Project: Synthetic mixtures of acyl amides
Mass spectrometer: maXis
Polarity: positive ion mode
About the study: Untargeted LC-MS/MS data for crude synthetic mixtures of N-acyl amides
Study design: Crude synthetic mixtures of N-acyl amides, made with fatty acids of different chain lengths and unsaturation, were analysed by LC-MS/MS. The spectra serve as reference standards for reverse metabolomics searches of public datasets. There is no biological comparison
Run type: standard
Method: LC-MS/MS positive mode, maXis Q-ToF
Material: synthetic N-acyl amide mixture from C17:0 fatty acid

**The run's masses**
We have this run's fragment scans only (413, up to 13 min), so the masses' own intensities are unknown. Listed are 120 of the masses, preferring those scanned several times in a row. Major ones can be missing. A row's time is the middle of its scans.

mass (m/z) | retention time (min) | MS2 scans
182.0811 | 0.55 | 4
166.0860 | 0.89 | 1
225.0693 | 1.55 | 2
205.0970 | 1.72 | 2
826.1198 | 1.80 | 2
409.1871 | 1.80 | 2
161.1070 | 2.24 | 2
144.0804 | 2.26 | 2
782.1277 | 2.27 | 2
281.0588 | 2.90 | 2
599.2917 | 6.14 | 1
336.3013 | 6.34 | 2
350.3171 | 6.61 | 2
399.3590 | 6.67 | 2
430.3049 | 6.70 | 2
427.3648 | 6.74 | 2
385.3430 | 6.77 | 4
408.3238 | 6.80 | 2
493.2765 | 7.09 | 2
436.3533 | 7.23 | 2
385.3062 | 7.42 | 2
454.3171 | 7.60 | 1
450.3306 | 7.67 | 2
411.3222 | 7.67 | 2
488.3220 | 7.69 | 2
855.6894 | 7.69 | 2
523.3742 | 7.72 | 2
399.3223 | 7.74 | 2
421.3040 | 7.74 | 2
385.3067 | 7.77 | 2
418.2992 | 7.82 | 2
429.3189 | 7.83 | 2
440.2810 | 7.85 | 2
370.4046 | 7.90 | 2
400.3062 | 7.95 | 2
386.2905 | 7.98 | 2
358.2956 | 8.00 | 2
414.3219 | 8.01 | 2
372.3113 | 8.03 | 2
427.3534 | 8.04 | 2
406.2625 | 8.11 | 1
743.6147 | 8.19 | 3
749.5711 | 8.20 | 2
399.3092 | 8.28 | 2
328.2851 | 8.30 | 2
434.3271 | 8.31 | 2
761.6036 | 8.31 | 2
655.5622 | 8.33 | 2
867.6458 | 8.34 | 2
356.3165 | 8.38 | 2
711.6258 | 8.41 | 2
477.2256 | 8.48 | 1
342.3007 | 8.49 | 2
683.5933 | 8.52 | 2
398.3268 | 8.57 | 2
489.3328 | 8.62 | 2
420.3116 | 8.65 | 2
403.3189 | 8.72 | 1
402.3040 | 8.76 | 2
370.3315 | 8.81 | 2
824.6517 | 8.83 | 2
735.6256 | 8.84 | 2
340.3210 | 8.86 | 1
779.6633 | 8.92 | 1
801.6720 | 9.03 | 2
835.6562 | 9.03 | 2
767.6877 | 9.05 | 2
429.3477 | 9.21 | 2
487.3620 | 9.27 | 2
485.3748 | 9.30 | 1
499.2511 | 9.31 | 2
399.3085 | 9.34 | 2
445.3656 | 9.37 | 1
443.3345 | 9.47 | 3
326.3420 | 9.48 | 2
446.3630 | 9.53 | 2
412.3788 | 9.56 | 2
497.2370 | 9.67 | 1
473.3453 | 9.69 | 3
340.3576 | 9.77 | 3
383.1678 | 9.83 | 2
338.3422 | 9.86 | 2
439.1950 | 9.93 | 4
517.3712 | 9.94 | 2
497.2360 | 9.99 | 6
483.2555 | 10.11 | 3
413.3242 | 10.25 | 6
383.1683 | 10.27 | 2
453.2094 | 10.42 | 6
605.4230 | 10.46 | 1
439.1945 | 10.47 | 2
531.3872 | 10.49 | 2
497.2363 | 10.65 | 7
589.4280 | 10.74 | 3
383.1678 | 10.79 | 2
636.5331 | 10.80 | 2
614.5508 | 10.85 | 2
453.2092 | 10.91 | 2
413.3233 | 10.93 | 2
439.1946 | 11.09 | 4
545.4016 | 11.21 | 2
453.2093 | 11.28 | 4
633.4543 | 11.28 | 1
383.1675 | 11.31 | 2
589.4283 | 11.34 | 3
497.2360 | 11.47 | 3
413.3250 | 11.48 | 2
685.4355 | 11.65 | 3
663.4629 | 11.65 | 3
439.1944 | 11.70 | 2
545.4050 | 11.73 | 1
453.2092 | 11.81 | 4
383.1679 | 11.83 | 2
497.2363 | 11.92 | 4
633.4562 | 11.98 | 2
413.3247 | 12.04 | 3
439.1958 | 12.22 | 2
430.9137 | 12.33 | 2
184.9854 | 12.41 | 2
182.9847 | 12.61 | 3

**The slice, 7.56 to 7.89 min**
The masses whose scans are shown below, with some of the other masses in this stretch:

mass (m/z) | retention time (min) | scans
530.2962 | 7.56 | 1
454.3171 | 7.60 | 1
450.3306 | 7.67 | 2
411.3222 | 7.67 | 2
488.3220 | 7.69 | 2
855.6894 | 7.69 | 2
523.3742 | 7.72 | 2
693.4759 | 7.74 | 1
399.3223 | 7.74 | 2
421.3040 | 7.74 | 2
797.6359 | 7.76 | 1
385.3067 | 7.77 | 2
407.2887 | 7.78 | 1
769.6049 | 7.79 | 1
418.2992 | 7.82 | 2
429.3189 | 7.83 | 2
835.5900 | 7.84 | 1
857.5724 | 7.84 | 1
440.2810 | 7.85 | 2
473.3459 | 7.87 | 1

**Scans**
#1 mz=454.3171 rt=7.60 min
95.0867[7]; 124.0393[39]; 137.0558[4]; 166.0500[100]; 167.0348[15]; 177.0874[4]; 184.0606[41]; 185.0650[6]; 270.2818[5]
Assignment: Best ion formula, uncertain: C25H44NO6+. Confidence 0.82.
Peak formulas, by exact mass:
m/z 124.0393 C6H6NO2+
m/z 166.0500 C8H8NO3+
m/z 184.0606 C8H10NO4+

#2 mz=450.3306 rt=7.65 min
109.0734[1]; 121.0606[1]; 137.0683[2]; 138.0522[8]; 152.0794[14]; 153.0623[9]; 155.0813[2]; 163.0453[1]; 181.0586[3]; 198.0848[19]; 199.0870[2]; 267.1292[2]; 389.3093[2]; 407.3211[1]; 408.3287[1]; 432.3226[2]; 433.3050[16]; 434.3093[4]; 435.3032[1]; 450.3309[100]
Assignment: Ion C23H45N3NaO4+, likely [M+Na]+ of C23H45N3O4; structure open. Confidence 0.95. Class: Carboxylic acids and derivatives.
Peak formulas, by exact mass:
m/z 109.0734 C4H10N2Na+
m/z 121.0606 C3H9N2O3+
m/z 137.0683 C5H10N2NaO+
m/z 138.0522 C5H9NNaO2+
m/z 152.0794 C5H11N3NaO+
m/z 153.0623 C5H10N2NaO2+
m/z 155.0813 C7H11N2O2+
m/z 181.0586 C6H10N2NaO3+
m/z 198.0848 C6H13N3NaO3+
m/z 450.3309 C23H45N3NaO4+ (precursor)
Candidates for C23H45N3O4 [M+Na]+, with the chance of each:
5-(carbamoylamino)-2-(heptadecanoylamino)pentanoic acid, CCCCCCCCCCCCCCCCC(=O)NC(CCCNC(N)=O)C(=O)O (in silico) (0.19)
not listed (0.81)

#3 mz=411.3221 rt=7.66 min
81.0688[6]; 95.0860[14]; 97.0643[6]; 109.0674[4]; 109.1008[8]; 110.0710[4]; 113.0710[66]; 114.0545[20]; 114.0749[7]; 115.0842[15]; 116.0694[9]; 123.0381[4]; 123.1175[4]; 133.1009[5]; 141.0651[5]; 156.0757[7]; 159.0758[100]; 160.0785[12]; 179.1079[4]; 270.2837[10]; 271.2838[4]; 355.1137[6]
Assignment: Ion formula C23H43N2O4+; adduct and structure open. Confidence 0.96.
Peak formulas, by exact mass:
m/z 81.0688 C6H9+
m/z 95.0860 C7H11+
m/z 97.0643 C6H9O+
m/z 109.1008 C8H13+
m/z 113.0710 C5H9N2O+
m/z 114.0545 C5H8NO2+
m/z 116.0694 C5H10NO2+
m/z 133.1009 C10H13+
m/z 141.0651 C6H9N2O2+
m/z 159.0758 C6H11N2O3+

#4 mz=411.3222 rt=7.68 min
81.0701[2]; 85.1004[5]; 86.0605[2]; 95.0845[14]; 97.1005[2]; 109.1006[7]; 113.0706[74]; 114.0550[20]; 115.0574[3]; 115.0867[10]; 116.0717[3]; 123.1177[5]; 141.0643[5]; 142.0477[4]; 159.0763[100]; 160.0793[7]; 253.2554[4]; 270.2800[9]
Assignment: Ion formula C23H43N2O4+; adduct and structure open. Confidence 0.96.
Peak formulas, by exact mass:
m/z 85.1004 C6H13+
m/z 95.0845 C7H11+
m/z 109.1006 C8H13+
m/z 113.0706 C5H9N2O+
m/z 114.0550 C5H8NO2+
m/z 115.0867 C5H11N2O+
m/z 159.0763 C6H11N2O3+

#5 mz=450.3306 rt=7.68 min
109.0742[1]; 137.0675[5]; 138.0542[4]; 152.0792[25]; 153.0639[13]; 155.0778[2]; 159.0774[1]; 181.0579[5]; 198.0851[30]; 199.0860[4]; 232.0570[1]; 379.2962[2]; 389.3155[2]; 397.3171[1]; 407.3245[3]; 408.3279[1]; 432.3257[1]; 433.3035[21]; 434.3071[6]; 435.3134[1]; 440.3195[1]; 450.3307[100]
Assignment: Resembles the [M+Na]+ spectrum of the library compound (CCCCCCCCCCC(=O)NC(CCCNC(N)=O)C(=O)O, m/z 366.2363); the precursor differs by +C6H12. Ion C23H45N3NaO4+, neutral C23H45N3O4. Treat the relationship as a lead only.
Peak formulas, by exact mass:
m/z 109.0742 C4H10N2Na+
m/z 137.0675 C5H10N2NaO+
m/z 138.0542 C7H8NO2+
m/z 152.0792 C5H11N3NaO+
m/z 153.0639 C5H10N2NaO2+
m/z 155.0778 C5H12N2NaO2+
m/z 181.0579 C6H10N2NaO3+
m/z 198.0851 C6H13N3NaO3+
m/z 407.3245 C22H44N2NaO3+ (loss of HNCO)
m/z 433.3035 C23H42N2NaO4+ (loss of NH3)
m/z 450.3307 C23H45N3NaO4+ (precursor)

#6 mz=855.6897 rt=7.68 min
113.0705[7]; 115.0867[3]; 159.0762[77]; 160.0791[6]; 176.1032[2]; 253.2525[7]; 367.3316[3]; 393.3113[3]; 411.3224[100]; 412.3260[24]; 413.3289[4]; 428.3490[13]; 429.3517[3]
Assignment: Ion C46H91N6O8+, likely [2M+H]+ of C23H45N3O4; structure open. Confidence 0.84. Class: Carboxylic acids and derivatives. This ion alone may not settle the call.
Peak formulas, by exact mass:
m/z 113.0705 C5H9N2O+
m/z 159.0762 C6H11N2O3+
m/z 253.2525 C17H33O+

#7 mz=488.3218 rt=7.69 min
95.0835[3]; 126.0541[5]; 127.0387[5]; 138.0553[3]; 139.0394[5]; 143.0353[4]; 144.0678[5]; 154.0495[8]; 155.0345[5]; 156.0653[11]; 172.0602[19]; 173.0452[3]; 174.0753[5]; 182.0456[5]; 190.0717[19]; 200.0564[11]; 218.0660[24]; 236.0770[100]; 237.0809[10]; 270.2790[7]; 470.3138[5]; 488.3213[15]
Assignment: Small ions: 172.0602 C7H10NO4+, 156.0653 C7H10NO3+, 154.0495 C7H8NO3+, 127.0387 C6H7O3+. Formula: undetermined. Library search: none.

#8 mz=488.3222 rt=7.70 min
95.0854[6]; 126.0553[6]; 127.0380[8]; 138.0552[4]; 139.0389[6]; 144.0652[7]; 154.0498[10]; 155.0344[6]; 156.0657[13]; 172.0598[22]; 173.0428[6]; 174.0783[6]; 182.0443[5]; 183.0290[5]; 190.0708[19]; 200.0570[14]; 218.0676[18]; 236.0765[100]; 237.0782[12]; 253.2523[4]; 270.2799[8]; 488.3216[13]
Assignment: Small ions: 156.0657 C7H10NO3+, 154.0498 C7H8NO3+, 144.0652 C6H10NO3+, 139.0389 C7H7O3+, 126.0553 C6H8NO2+, 95.0854 C7H11+. Formula: undetermined. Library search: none.

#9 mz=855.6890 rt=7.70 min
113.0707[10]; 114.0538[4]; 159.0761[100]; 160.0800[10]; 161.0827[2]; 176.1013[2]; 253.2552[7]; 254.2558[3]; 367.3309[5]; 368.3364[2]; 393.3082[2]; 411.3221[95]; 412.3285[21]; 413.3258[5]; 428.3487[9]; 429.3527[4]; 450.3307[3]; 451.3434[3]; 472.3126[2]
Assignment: Ion C46H91N6O8+, likely [2M+H]+ of C23H45N3O4; structure open. This ion alone may not settle the call. Confidence 0.77.
Peak formulas, by exact mass:
m/z 113.0707 C5H9N2O+
m/z 159.0761 C6H11N2O3+
m/z 367.3309 C22H43N2O2+

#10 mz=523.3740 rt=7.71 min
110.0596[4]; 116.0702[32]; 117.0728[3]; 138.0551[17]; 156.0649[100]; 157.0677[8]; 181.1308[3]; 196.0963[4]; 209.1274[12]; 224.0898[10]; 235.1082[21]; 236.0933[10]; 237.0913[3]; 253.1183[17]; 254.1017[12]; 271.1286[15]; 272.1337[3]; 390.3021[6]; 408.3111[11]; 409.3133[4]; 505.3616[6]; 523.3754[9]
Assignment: Small ions: 156.0649 C7H10NO3+, 138.0551 C7H8NO2+, 116.0702 C5H10NO2+. Formula: undetermined. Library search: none.

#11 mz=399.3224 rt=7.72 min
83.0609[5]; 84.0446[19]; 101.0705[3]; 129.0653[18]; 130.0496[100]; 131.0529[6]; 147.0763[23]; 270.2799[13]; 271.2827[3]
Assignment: Ion formula C22H43N2O4+; adduct and structure open. Confidence 1.00. Class: Carboxylic acids and derivatives.
Peak formulas, by exact mass:
m/z 83.0609 C4H7N2+
m/z 84.0446 C4H6NO+
m/z 129.0653 C5H9N2O2+
m/z 130.0496 C5H8NO3+
m/z 147.0763 C5H11N2O3+

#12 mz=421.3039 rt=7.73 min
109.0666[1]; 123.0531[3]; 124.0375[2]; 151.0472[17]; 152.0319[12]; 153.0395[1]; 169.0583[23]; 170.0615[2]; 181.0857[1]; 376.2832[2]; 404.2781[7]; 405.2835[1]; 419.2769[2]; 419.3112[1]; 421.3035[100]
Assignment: Ion C22H42N2NaO4+, likely [M+Na]+ of C22H42N2O4; structure open. Confidence 0.99. Class: Carboxylic acids and derivatives.
Peak formulas, by exact mass:
m/z 124.0375 C4H7NNaO2+
m/z 151.0472 C5H8N2NaO2+
m/z 152.0319 C5H7NNaO3+
m/z 169.0583 C5H10N2NaO3+
m/z 421.3035 C22H42N2NaO4+ (precursor)
Candidates for C22H42N2O4 [M+Na]+, with the chance of each:
5-amino-2-(heptadecanoylamino)-5-oxopentanoic acid, CCCCCCCCCCCCCCCCC(=O)NC(CCC(N)=O)C(=O)O (in silico) (0.15)
not listed (0.85)

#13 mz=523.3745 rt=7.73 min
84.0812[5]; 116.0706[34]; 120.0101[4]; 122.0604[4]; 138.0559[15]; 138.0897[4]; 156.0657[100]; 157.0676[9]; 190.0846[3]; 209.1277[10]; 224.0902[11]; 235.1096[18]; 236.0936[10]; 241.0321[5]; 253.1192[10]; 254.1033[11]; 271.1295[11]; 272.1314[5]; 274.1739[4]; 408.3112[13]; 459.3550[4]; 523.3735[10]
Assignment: Small ions: 156.0657 C7H10NO3+, 116.0706 C5H10NO2+. Formula: undetermined. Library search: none.

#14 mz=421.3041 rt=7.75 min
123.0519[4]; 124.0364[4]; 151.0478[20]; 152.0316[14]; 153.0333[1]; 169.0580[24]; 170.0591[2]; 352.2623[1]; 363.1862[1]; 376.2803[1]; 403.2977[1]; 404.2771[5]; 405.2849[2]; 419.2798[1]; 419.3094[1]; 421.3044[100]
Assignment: Ion C22H42N2NaO4+, likely [M+Na]+ of C22H42N2O4; structure open. Confidence 0.99. Class: Carboxylic acids and derivatives.
Peak formulas, by exact mass:
m/z 124.0364 C4H7NNaO2+
m/z 151.0478 C5H8N2NaO2+
m/z 152.0316 C5H7NNaO3+
m/z 169.0580 C5H10N2NaO3+
m/z 376.2803 C21H39NNaO3+ (loss of CH3NO)
m/z 404.2771 C22H39NNaO4+ (loss of NH3)
m/z 421.3044 C22H42N2NaO4+ (precursor)
Candidates for C22H42N2O4 [M+Na]+, with the chance of each:
5-amino-2-(heptadecanoylamino)-5-oxopentanoic acid, CCCCCCCCCCCCCCCCC(=O)NC(CCC(N)=O)C(=O)O (in silico) (0.15)
not listed (0.85)

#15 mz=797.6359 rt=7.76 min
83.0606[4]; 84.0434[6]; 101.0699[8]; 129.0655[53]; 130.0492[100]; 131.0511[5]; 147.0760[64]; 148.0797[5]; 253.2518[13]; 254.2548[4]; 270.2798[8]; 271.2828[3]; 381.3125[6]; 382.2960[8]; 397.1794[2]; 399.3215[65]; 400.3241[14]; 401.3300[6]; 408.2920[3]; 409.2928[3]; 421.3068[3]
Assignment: Appears at about the same time as scan 12, and together they fit one molecule, C22H42N2O4, as [M+Na]+ there and [2M+H]+ here. So this ion is probably C44H85N4O8+.
Peak formulas, by exact mass:
m/z 84.0434 C4H6NO+
m/z 101.0699 C4H9N2O+
m/z 129.0655 C5H9N2O2+
m/z 130.0492 C5H8NO3+
m/z 147.0760 C5H11N2O3+
m/z 253.2518 C17H33O+
m/z 399.3215 C22H43N2O4+

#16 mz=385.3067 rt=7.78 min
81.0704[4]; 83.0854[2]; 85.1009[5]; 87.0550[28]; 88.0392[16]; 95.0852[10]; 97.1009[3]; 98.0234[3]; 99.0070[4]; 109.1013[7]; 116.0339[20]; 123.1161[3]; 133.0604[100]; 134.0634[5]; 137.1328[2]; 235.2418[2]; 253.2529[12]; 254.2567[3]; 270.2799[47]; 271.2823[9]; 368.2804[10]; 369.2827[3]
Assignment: Ion formula C21H41N2O4+; adduct and structure open. Confidence 1.00.
Peak formulas, by exact mass:
m/z 85.1009 C6H13+
m/z 87.0550 C3H7N2O+
m/z 88.0392 C3H6NO2+
m/z 95.0852 C7H11+
m/z 99.0070 C4H3O3+
m/z 109.1013 C8H13+
m/z 116.0339 C4H6NO3+
m/z 133.0604 C4H9N2O3+
m/z 253.2529 C17H33O+

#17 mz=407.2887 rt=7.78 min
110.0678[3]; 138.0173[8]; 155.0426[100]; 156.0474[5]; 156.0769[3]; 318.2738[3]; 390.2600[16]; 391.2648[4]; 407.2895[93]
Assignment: Ion C21H40N2NaO4+, likely [M+Na]+ of C21H40N2O4; structure open. Confidence 0.97. Class: Carboxylic acids and derivatives.
Peak formulas, by exact mass:
m/z 138.0173 C6H4NO3+
m/z 155.0426 C4H8N2NaO3+
m/z 390.2600 C21H37NNaO4+ (loss of NH3)
m/z 407.2895 C21H40N2NaO4+ (precursor)
Candidates for C21H40N2O4 [M+Na]+, with the chance of each:
4-amino-2-(heptadecanoylamino)-4-oxobutanoic acid, CCCCCCCCCCCCCCCCC(=O)NC(CC(N)=O)C(=O)O (in silico) (0.08)
not listed (0.92)

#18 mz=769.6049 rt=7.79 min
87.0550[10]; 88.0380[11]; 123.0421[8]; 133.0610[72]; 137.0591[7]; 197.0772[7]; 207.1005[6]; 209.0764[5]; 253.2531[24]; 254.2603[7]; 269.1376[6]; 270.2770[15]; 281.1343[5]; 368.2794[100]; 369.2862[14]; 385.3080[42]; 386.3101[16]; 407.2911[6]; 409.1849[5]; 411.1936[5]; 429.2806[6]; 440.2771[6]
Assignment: Comes out with scan 17, and together they fit one molecule, C21H40N2O4, as [M+Na]+ there and [2M+H]+ here. The ion is then C42H81N4O8+.
Peak formulas, by exact mass:
m/z 87.0550 C3H7N2O+
m/z 133.0610 C4H9N2O3+
m/z 137.0591 C8H9O2+
m/z 197.0772 C5H13N2O6+
m/z 207.1005 C12H15O3+
m/z 209.0764 C6H13N2O6+
m/z 269.1376 C14H21O5+
m/z 281.1343 C10H21N2O7+
m/z 368.2794 C21H38NO4+
m/z 407.2911 C23H39N2O4+

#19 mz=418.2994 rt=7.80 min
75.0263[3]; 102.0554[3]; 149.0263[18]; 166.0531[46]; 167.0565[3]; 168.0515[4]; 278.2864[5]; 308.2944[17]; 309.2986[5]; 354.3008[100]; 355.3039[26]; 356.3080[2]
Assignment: Ion C22H44NO4S+, likely [M+H]+ of C22H43NO4S; structure open. Confidence 0.98.
Peak formulas, by exact mass:
m/z 149.0263 C5H9O3S+
m/z 166.0531 C5H12NO3S+
m/z 308.2944 C20H38NO+
m/z 354.3008 C21H40NO3+ (loss of CH4OS)

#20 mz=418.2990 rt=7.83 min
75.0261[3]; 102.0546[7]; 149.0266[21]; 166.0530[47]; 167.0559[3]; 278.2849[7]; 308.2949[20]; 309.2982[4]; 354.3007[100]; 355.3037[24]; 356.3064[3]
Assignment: Ion C22H44NO4S+, likely [M+H]+ of C22H43NO4S; structure open. Confidence 0.98. Class: Carboxylic acids and derivatives.
Peak formulas, by exact mass:
m/z 102.0546 C4H8NO2+
m/z 149.0266 C5H9O3S+
m/z 166.0530 C5H12NO3S+
m/z 308.2949 C20H38NO+
m/z 354.3007 C21H40NO3+ (loss of CH4OS)

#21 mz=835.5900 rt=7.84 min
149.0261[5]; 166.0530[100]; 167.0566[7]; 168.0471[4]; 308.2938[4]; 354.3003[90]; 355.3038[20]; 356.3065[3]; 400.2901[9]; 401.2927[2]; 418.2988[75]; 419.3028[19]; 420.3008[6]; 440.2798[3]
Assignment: Comes out with scan 19, and together they fit one molecule, C22H43NO4S, as [M+H]+ there and [2M+H]+ here. The ion is then C44H87N2O8S2+.
Peak formulas, by exact mass:
m/z 149.0261 C5H9O3S+
m/z 166.0530 C5H12NO3S+
m/z 354.3003 C21H40NO3+
m/z 418.2988 C22H44NO4S+

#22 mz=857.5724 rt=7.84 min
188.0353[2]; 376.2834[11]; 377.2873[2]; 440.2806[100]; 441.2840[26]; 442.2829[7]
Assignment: Comes out with scan 19, and together they fit one molecule, C22H43NO4S, as [M+H]+ there and [2M+Na]+ here. The ion is then C44H86N2NaO8S2+.
Peak formulas, by exact mass:
m/z 376.2834 C23H38NO3+

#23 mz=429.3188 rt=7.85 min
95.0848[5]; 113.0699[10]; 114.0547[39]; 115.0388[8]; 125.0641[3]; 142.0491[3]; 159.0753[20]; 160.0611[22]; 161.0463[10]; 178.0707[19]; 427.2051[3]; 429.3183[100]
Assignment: Small ions: 142.0491 C6H8NO3+, 115.0388 C5H7O3+, 114.0547 C5H8NO2+, 95.0848 C7H11+. Formula: undetermined. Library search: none.

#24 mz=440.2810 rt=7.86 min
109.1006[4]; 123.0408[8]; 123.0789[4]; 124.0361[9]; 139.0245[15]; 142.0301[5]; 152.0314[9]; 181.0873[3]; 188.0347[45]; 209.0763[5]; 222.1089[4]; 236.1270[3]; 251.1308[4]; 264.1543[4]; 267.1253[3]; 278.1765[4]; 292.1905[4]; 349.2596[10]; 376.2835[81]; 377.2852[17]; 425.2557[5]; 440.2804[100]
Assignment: Elutes with scan 19, and the two masses fit one molecule, C22H43NO4S, as [M+H]+ there and [M+Na]+ here. The ion is then C22H43NNaO4S+.

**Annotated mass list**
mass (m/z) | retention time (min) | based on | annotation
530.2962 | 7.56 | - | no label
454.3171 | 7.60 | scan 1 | tentatively C25H44NO6+
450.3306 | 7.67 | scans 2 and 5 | probably C23H45N3O4 [M+Na]+
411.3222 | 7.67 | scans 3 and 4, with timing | probably [M+H-NH3]+ of the molecule that gives 855.6894 (C23H45N3O4)
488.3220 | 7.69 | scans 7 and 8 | no label
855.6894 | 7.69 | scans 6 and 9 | probably C23H45N3O4 [2M+H]+
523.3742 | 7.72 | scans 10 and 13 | no label
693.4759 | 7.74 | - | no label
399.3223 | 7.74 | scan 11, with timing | probably [M+H]+ of the molecule that gives 421.3040 (C22H42N2O4)
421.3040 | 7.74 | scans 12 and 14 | probably C22H42N2O4 [M+Na]+
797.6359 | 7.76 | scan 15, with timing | probably [2M+H]+ of the molecule that gives 421.3040 (C22H42N2O4)
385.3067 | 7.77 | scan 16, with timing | probably [M+H]+ of the molecule that gives 407.2887 (C21H40N2O4)
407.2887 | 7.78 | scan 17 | probably C21H40N2O4 [M+Na]+
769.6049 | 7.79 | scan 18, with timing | probably [2M+H]+ of the molecule that gives 407.2887 (C21H40N2O4)
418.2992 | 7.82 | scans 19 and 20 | probably C22H43NO4S [M+H]+
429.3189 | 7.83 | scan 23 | no label
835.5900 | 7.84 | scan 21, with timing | probably [2M+H]+ of the molecule that gives 418.2992 (C22H43NO4S)
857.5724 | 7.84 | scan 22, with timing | probably [2M+Na]+ of the molecule that gives 418.2992 (C22H43NO4S)
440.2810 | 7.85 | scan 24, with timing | probably [M+Na]+ of the molecule that gives 418.2992 (C22H43NO4S)
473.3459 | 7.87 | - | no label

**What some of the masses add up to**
- At 7.69 min, 2 masses probably come from one molecule, C23H45N3O4: 855.6894 [2M+H]+ and 411.3222 [M+H-NH3]+.
- At 7.74 min, 3 masses probably come from one molecule, C22H42N2O4: 421.3040 [M+Na]+, 399.3223 [M+H]+ and 797.6359 [2M+H]+.
- At 7.78 min, 3 masses probably come from one molecule, C21H40N2O4: 407.2887 [M+Na]+, 385.3067 [M+H]+ and 769.6049 [2M+H]+.
- At 7.82 min, 4 masses probably come from one molecule, C22H43NO4S: 418.2992 [M+H]+, 440.2810 [M+Na]+, 835.5900 [2M+H]+ and 857.5724 [2M+Na]+.